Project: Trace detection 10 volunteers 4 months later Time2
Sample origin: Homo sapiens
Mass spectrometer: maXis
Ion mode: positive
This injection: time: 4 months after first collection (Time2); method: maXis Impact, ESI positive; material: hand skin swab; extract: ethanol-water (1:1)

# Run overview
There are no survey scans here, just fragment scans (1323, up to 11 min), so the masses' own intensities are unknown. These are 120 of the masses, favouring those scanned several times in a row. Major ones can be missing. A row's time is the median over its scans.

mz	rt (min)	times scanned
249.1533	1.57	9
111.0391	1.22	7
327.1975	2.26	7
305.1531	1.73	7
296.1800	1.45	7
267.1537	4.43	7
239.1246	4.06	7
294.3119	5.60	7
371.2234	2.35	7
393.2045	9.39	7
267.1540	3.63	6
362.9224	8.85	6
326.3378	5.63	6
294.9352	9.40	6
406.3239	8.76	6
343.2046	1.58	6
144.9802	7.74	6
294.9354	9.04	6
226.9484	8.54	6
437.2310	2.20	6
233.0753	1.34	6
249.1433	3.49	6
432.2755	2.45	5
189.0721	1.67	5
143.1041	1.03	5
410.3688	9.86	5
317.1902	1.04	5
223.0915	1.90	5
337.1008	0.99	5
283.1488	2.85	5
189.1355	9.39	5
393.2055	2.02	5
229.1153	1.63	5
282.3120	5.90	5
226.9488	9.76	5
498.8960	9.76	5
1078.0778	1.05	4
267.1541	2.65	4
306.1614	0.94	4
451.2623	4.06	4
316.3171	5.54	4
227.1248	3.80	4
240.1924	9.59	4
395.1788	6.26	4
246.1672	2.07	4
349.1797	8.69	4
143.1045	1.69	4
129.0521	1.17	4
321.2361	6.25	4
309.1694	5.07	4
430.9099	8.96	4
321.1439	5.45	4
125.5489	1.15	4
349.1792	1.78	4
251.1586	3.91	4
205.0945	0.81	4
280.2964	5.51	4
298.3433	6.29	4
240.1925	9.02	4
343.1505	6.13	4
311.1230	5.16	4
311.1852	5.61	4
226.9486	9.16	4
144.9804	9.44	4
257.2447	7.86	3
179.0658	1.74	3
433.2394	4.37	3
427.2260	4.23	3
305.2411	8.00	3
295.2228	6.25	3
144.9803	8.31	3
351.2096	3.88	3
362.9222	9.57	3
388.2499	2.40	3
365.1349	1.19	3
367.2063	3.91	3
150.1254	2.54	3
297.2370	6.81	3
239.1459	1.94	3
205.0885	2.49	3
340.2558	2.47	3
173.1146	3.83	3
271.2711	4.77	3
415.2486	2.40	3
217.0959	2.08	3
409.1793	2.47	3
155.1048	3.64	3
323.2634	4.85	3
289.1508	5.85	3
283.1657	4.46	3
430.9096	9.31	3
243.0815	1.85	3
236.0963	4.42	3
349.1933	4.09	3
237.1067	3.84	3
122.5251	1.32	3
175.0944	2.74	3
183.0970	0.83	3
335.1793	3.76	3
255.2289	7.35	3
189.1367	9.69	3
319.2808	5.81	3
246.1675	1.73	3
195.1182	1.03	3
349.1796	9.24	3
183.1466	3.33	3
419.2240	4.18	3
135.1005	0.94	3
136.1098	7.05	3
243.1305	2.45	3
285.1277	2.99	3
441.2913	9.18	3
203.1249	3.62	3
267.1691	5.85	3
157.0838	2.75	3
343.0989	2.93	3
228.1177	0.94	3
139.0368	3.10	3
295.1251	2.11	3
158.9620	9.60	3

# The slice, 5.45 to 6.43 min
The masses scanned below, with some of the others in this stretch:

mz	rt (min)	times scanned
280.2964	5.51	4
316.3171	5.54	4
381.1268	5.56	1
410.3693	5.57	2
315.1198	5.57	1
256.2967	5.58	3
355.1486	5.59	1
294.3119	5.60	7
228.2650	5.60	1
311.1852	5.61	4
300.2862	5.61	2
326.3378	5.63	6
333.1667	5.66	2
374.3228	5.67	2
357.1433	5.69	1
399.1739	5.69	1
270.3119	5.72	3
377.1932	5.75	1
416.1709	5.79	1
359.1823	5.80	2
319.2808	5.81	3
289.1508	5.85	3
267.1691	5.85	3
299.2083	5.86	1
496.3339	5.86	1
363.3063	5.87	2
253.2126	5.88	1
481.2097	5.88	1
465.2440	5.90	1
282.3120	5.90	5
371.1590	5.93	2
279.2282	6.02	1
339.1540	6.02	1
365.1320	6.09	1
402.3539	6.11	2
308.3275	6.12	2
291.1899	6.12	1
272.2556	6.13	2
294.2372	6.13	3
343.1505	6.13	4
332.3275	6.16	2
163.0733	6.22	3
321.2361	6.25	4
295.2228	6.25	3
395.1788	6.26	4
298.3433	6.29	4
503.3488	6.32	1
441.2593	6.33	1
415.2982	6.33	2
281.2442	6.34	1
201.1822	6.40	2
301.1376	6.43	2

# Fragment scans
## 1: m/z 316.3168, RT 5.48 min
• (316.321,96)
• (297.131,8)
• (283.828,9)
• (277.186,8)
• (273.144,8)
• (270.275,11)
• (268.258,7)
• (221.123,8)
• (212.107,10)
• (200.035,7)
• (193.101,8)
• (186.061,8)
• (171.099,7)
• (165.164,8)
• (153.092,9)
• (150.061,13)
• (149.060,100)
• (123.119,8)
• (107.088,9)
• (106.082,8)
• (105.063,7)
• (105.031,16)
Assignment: Best ion formula, uncertain: C19H42NO2+. A better scan would help confirm this.

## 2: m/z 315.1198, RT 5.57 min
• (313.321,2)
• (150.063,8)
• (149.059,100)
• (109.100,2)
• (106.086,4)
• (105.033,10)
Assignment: [M+H]+ of C18H18O5, probably Diethylene glycol dibenzoate, O=C(OCCOCCOC(=O)c1ccccc1)c1ccccc1.
Peak assignments:
105.033 C7H5O+ benzoyl
149.059 C9H9O2+ (*CCOC(=O)c1ccccc1)
Candidates for C18H18O5 [M+H]+, with the chance of each:
Diethylene glycol dibenzoate, O=C(OCCOCCOC(=O)c1ccccc1)c1ccccc1 (82%)
none of these (18%)

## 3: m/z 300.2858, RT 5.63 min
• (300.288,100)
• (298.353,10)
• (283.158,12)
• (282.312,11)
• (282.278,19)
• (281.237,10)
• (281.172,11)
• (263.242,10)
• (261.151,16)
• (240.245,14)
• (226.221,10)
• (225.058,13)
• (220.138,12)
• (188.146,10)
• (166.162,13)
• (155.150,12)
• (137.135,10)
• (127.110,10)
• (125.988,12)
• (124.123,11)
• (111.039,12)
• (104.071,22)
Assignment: Best ion formula, uncertain: C18H38NO2+. A better scan would help confirm this.

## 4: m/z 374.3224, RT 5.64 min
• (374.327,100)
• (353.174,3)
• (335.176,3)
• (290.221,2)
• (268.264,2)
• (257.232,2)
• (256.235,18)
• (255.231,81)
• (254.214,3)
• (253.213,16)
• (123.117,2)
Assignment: [M]+ of C21H44NO4; a weak lead is bis(2-hydroxyethyl)-methyl-(2-tetradecanoyloxyethyl)azanium, CCCCCCCCCCCCCC(=O)OCC[N+](C)(CCO)CCO or something close to it. A better scan would help confirm this.
Peak assignments:
255.231 C16H31O2+
374.327 C21H44NO4+ (precursor)

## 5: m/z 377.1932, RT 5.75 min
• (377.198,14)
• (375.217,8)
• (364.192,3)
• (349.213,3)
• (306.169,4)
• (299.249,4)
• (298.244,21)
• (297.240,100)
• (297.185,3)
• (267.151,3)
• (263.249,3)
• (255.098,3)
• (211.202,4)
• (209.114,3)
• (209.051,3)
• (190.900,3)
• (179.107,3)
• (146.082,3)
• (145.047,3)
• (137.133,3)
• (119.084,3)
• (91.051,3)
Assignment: Likely formula C16H34O6S ([M+Na]+, ion C16H34NaO6S+). A better scan would help confirm this.
Peak assignments:
297.240 C16H34NaO3+ (SO3 lost)
377.198 C16H34NaO6S+ (precursor)
Candidates for C16H34O6S [M+Na]+, with the chance of each:
2-(2-dodecoxyethoxy)ethyl hydrogen sulfate, CCCCCCCCCCCCOCCOCCOS(=O)(=O)O (28%)
none of these (72%)

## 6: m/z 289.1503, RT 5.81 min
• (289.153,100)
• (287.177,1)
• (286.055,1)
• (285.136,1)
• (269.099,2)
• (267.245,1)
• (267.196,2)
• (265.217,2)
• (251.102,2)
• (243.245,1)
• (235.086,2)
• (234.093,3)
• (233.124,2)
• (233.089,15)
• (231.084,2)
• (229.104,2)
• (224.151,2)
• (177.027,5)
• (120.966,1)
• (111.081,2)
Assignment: [M+Na]+ of C12H27O4P; a weak lead is Triisobutyl phosphate, CC(C)COP(=O)(OCC(C)C)OCC(C)C or something close to it. A better scan would help confirm this.
Peak assignments:
111.081 C7H11O+
177.027 C4H11NaO4P+
233.089 C8H19NaO4P+ (C4H8 lost)
289.153 C12H27NaO4P+ (precursor)
Candidates for C12H27O4P [M+Na]+, with the chance of each:
Triisobutyl phosphate, CC(C)COP(=O)(OCC(C)C)OCC(C)C (31%)
butan-2-yl bis(2-methylpropyl) phosphate, CCC(C)OP(=O)(OCC(C)C)OCC(C)C (5%)
none of these (64%)

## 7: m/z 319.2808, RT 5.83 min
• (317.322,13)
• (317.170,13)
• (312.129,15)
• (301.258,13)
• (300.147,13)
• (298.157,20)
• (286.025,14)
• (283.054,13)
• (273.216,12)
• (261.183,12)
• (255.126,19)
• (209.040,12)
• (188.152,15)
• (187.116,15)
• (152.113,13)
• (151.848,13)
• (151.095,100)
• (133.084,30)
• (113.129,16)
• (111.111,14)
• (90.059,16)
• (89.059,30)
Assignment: Best ion formula, uncertain: C18H39O4+. A better scan would help confirm this. Much of the strong signal is not assigned to this ion.

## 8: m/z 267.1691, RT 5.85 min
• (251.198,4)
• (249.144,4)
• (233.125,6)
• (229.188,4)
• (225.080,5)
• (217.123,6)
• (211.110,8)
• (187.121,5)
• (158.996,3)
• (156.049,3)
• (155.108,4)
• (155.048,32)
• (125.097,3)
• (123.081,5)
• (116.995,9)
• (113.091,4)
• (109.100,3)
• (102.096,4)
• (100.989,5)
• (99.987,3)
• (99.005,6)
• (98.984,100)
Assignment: Comes out with scan 6, and the two masses fit one molecule, C12H27O4P, as [M+Na]+ there and [M+H]+ here. That would make the ion C12H28O4P+.
Peak assignments:
98.984 H4O4P+
123.081 C8H11O+
155.048 C4H12O4P+
211.110 C8H20O4P+ (C4H8 lost)
Candidates for C12H27O4P [M+H]+, with the chance of each:
Tributyl phosphate, CCCCOP(=O)(OCCCC)OCCCC (40%)
Triisobutyl phosphate, CC(C)COP(=O)(OCC(C)C)OCC(C)C (4%)
none of these (56%)

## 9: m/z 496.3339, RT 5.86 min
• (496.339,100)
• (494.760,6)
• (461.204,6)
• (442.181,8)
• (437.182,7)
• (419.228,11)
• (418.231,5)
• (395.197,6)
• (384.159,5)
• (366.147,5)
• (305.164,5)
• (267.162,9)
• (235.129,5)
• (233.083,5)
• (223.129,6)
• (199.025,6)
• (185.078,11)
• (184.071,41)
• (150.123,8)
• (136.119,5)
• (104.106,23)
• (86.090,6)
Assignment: Ion formula C24H51NO7P+; adduct and structure open. A better scan would help confirm this.

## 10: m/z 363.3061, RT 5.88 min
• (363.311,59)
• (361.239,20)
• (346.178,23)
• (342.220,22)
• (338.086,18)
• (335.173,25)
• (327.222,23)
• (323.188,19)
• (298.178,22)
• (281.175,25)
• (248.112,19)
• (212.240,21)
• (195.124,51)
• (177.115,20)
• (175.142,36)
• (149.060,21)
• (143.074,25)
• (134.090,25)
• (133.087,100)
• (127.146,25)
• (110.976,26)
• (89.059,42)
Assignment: Best ion formula, uncertain: C20H43O5+. A better scan would help confirm this. Much of the strong signal is not assigned to this ion.

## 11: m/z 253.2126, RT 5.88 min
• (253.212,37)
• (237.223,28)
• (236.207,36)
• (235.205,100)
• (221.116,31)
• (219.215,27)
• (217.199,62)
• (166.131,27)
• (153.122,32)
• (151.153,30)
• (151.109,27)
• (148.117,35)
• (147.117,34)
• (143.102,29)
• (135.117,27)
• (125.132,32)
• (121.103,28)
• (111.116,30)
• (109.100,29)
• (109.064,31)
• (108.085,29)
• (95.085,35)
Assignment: Best ion formula, uncertain: C16H29O2+. A better scan would help confirm this. Much of the strong signal is not assigned to this ion.

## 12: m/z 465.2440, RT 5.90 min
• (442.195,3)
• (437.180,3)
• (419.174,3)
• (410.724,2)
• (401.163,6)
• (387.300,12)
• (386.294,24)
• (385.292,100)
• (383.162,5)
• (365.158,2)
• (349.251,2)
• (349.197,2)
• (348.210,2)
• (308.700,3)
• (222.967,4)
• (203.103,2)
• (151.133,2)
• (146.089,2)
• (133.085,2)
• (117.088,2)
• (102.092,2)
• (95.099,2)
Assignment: [M+Na]+ of C20H42O8S; a weak lead is CCCCCCCCCCCCOCCOCCOCCOCCOS(=O)(=O)O or something close to it.
Peak assignments:
385.292 C20H42NaO5+ (SO3 lost)

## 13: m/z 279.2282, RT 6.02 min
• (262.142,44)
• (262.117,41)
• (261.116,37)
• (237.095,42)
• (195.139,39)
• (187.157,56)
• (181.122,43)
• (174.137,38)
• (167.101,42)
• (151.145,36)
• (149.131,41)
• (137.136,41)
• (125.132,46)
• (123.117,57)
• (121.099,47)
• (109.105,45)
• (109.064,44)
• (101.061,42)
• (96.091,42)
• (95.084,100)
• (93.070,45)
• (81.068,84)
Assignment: Ion formula C18H31O2+; adduct and structure open. A better scan would help confirm this.

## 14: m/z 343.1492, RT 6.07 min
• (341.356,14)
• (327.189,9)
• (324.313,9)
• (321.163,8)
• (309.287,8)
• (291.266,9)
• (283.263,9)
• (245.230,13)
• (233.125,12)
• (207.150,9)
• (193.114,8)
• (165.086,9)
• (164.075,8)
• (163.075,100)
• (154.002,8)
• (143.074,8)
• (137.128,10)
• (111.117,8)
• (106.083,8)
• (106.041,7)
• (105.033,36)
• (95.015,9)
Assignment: [M+H]+ of C20H22O5; best candidate, uncertain: Di(propylene glycol) dibenzoate, CC(COCC(C)OC(=O)c1ccccc1)OC(=O)c1ccccc1. Likely class: Benzene and substituted derivatives. A better scan would help confirm this.
Peak assignments:
105.033 C7H5O+
111.117 C8H15+
163.075 C10H11O2+
Candidates for C20H22O5 [M+H]+, with the chance of each:
Di(propylene glycol) dibenzoate, CC(COCC(C)OC(=O)c1ccccc1)OC(=O)c1ccccc1 (54%)
2-(2-benzoyloxypropoxy)propyl benzoate, CC(COC(=O)c1ccccc1)OCC(C)OC(=O)c1ccccc1 (9%)
3-(3-benzoyloxypropoxy)propyl benzoate, O=C(OCCCOCCCOC(=O)c1ccccc1)c1ccccc1 (8%)
2-(1-benzoyloxypropan-2-yloxy)propyl benzoate, CC(COC(=O)c1ccccc1)OC(C)COC(=O)c1ccccc1 (7%)
none of these (22%)

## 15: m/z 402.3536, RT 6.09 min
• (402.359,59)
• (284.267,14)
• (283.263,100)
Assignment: [M]+ of C23H48NO4; probably 2-hexadecanoyloxyethyl-bis(2-hydroxyethyl)-methylazanium, CCCCCCCCCCCCCCCC(=O)OCC[N+](C)(CCO)CCO or a near isomer.
Peak assignments:
283.263 C18H35O2+
402.359 C23H48NO4+ (precursor)

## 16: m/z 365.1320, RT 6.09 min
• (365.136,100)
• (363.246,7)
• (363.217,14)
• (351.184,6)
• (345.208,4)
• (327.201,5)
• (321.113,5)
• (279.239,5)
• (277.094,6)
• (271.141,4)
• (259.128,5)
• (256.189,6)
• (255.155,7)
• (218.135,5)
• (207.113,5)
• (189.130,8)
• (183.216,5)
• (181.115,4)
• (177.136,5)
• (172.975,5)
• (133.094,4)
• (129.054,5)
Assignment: Elutes with scan 14, and together they fit one molecule, C20H22O5, as [M+H]+ there and [M+Na]+ here. The ion is then C20H22NaO5+.

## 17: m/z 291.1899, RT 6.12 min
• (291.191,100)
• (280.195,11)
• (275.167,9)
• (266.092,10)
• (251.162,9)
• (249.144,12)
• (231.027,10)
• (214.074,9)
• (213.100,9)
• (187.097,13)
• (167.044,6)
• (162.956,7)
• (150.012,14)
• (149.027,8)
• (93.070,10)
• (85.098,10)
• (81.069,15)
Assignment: Best ion formula, uncertain: C16H28NaO3+. Another ion of the same compound would help confirm this.

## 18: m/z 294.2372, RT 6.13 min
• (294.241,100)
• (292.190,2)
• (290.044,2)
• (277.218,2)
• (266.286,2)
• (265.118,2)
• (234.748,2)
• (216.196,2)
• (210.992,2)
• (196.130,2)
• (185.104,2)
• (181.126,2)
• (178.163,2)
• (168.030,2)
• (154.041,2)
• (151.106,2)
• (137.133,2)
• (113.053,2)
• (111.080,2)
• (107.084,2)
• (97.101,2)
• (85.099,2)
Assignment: Best ion formula, uncertain: C16H33NNaO2+. Another ion of the same compound would help confirm this.

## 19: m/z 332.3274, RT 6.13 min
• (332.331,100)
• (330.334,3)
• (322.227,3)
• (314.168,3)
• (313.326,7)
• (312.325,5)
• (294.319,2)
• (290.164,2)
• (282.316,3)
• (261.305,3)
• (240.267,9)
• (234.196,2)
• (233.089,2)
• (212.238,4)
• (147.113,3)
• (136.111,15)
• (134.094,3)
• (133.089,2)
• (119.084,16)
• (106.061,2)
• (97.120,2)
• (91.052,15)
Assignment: Best ion formula, uncertain: C23H42N+. A better scan would help confirm this.
Peak assignments:
91.052 C7H7+
119.084 C9H11+
134.094 C9H12N+
136.111 C9H14N+
212.238 C14H30N+
240.267 C16H34N+ (C7H8 lost)
282.316 C19H40N+ (C4H2 lost)
332.331 C23H42N+ (precursor)

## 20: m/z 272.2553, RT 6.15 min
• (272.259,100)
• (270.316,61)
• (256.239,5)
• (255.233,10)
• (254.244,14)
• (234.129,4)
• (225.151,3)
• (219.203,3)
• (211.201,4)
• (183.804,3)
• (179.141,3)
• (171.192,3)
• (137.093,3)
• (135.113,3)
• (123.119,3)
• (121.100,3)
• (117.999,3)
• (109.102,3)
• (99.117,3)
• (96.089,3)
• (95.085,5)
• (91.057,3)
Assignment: Best ion formula, uncertain: C16H34NO2+. A better scan would help confirm this.

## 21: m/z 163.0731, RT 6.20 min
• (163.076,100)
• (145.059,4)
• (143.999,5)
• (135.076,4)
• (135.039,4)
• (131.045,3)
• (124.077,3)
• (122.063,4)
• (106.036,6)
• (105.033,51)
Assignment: Best ion formula, uncertain: C10H11O2+. A better scan would help confirm this.
Peak assignments:
105.033 C7H5O+ (C3H6O lost)
163.076 C10H11O2+ (precursor)
Candidates for C10H10O2 [M+H]+, with the chance of each:
Benzoylacetone, CC(=O)CC(=O)c1ccccc1 (28%)
Allyl benzoate, C=CCOC(=O)c1ccccc1 (8%)
5-ethoxy-2-benzofuran, CCOc1ccc2cocc2c1 (6%)
none of these (58%)

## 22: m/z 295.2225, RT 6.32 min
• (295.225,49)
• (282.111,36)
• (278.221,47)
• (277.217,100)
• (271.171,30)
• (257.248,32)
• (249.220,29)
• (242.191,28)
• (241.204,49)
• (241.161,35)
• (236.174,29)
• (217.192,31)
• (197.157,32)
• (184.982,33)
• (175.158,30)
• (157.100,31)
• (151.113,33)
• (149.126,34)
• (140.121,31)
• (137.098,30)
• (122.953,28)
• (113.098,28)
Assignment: Best ion formula, uncertain: C18H31O3+. A better scan would help confirm this. Much of the strong signal is not assigned to this ion.

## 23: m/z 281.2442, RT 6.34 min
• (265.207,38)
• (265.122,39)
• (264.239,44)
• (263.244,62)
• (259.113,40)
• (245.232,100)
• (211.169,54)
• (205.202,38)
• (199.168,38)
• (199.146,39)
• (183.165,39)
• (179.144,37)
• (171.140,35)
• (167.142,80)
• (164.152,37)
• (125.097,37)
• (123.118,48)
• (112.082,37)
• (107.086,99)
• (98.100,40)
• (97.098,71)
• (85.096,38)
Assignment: Best ion formula, uncertain: C18H33O2+. A better scan would help confirm this. Much of the strong signal is not assigned to this ion.

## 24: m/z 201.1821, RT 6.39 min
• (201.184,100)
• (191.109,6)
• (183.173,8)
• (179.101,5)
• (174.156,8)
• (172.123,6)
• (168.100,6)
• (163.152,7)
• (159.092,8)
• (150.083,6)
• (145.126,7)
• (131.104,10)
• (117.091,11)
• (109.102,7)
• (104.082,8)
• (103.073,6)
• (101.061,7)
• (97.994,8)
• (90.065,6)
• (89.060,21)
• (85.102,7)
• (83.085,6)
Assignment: Best ion formula, uncertain: C12H25O2+. A better scan would help confirm this.

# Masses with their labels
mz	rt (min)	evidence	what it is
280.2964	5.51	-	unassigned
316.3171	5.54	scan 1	tentatively C19H42NO2+
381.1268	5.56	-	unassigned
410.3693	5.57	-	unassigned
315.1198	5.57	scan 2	likely Diethylene glycol dibenzoate, C18H18O5 [M+H]+, usually a lab contaminant
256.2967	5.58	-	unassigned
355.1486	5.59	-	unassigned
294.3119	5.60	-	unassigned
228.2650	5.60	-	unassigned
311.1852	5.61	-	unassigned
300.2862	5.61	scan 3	tentatively C18H38NO2+
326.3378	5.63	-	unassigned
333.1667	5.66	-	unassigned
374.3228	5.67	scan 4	tentatively bis(2-hydroxyethyl)-methyl-(2-tetradecanoyloxyethyl)azanium or an isomer, C21H44NO4 [M]+, usually a lab contaminant
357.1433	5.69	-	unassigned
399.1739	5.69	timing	probably [M+2Na-H]+ of the molecule that gives 377.1932 (C16H34O6S)
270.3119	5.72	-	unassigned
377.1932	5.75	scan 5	probably C16H34O6S [M+Na]+
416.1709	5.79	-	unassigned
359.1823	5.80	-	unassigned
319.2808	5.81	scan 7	tentatively C18H39O4+ (the spectrum may be mixed)
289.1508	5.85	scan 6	tentatively Triisobutyl phosphate or an isomer, C12H27O4P [M+Na]+, usually a lab contaminant
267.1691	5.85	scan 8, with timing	probably [M+H]+ of the molecule that gives 289.1508 (tentatively Triisobutyl phosphate or an isomer), usually a lab contaminant
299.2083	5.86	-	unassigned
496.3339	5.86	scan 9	probably C24H51NO7P+
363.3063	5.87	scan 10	tentatively C20H43O5+ (the spectrum may be mixed)
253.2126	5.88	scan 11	tentatively C16H29O2+ (the spectrum may be mixed)
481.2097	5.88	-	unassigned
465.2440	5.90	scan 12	tentatively CCCCCCCCCCCCOCCOCCOCCOCCOS(=O)(=O)O or an isomer, C20H42O8S [M+Na]+, usually a lab contaminant
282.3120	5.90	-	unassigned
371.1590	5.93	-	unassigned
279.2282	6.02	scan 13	probably C18H31O2+
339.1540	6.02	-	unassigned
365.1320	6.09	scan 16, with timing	probably [M+Na]+ of the molecule that gives 343.1505 (tentatively Di(propylene glycol) dibenzoate), usually a lab contaminant
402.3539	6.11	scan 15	likely 2-hexadecanoyloxyethyl-bis(2-hydroxyethyl)-methylazanium or an isomer, C23H48NO4 [M]+, usually a lab contaminant
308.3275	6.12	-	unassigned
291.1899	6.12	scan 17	tentatively C16H28NaO3+
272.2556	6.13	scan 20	tentatively C16H34NO2+
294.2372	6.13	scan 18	tentatively C16H33NNaO2+
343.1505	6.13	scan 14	tentatively Di(propylene glycol) dibenzoate, C20H22O5 [M+H]+, usually a lab contaminant
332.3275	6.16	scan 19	tentatively C23H42N+
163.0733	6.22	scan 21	tentatively C10H11O2+
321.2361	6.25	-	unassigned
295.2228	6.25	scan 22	tentatively C18H31O3+ (the spectrum may be mixed)
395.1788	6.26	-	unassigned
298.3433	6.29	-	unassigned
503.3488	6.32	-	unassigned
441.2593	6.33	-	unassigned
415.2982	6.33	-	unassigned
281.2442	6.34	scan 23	tentatively C18H33O2+ (the spectrum may be mixed)
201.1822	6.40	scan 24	tentatively C12H25O2+
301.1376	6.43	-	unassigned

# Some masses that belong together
- At 5.75 min, 2 masses probably come from one molecule, C16H34O6S: 377.1932 [M+Na]+ and 399.1739 [M+2Na-H]+.
- At 5.85 min, 2 masses probably come from one molecule, tentatively Triisobutyl phosphate or an isomer (C12H27O4P), usually a lab contaminant: 289.1508 [M+Na]+ and 267.1691 [M+H]+.
- At 6.13 min, 2 masses probably come from one molecule, tentatively Di(propylene glycol) dibenzoate (C20H22O5), usually a lab contaminant: 343.1505 [M+H]+ and 365.1320 [M+Na]+.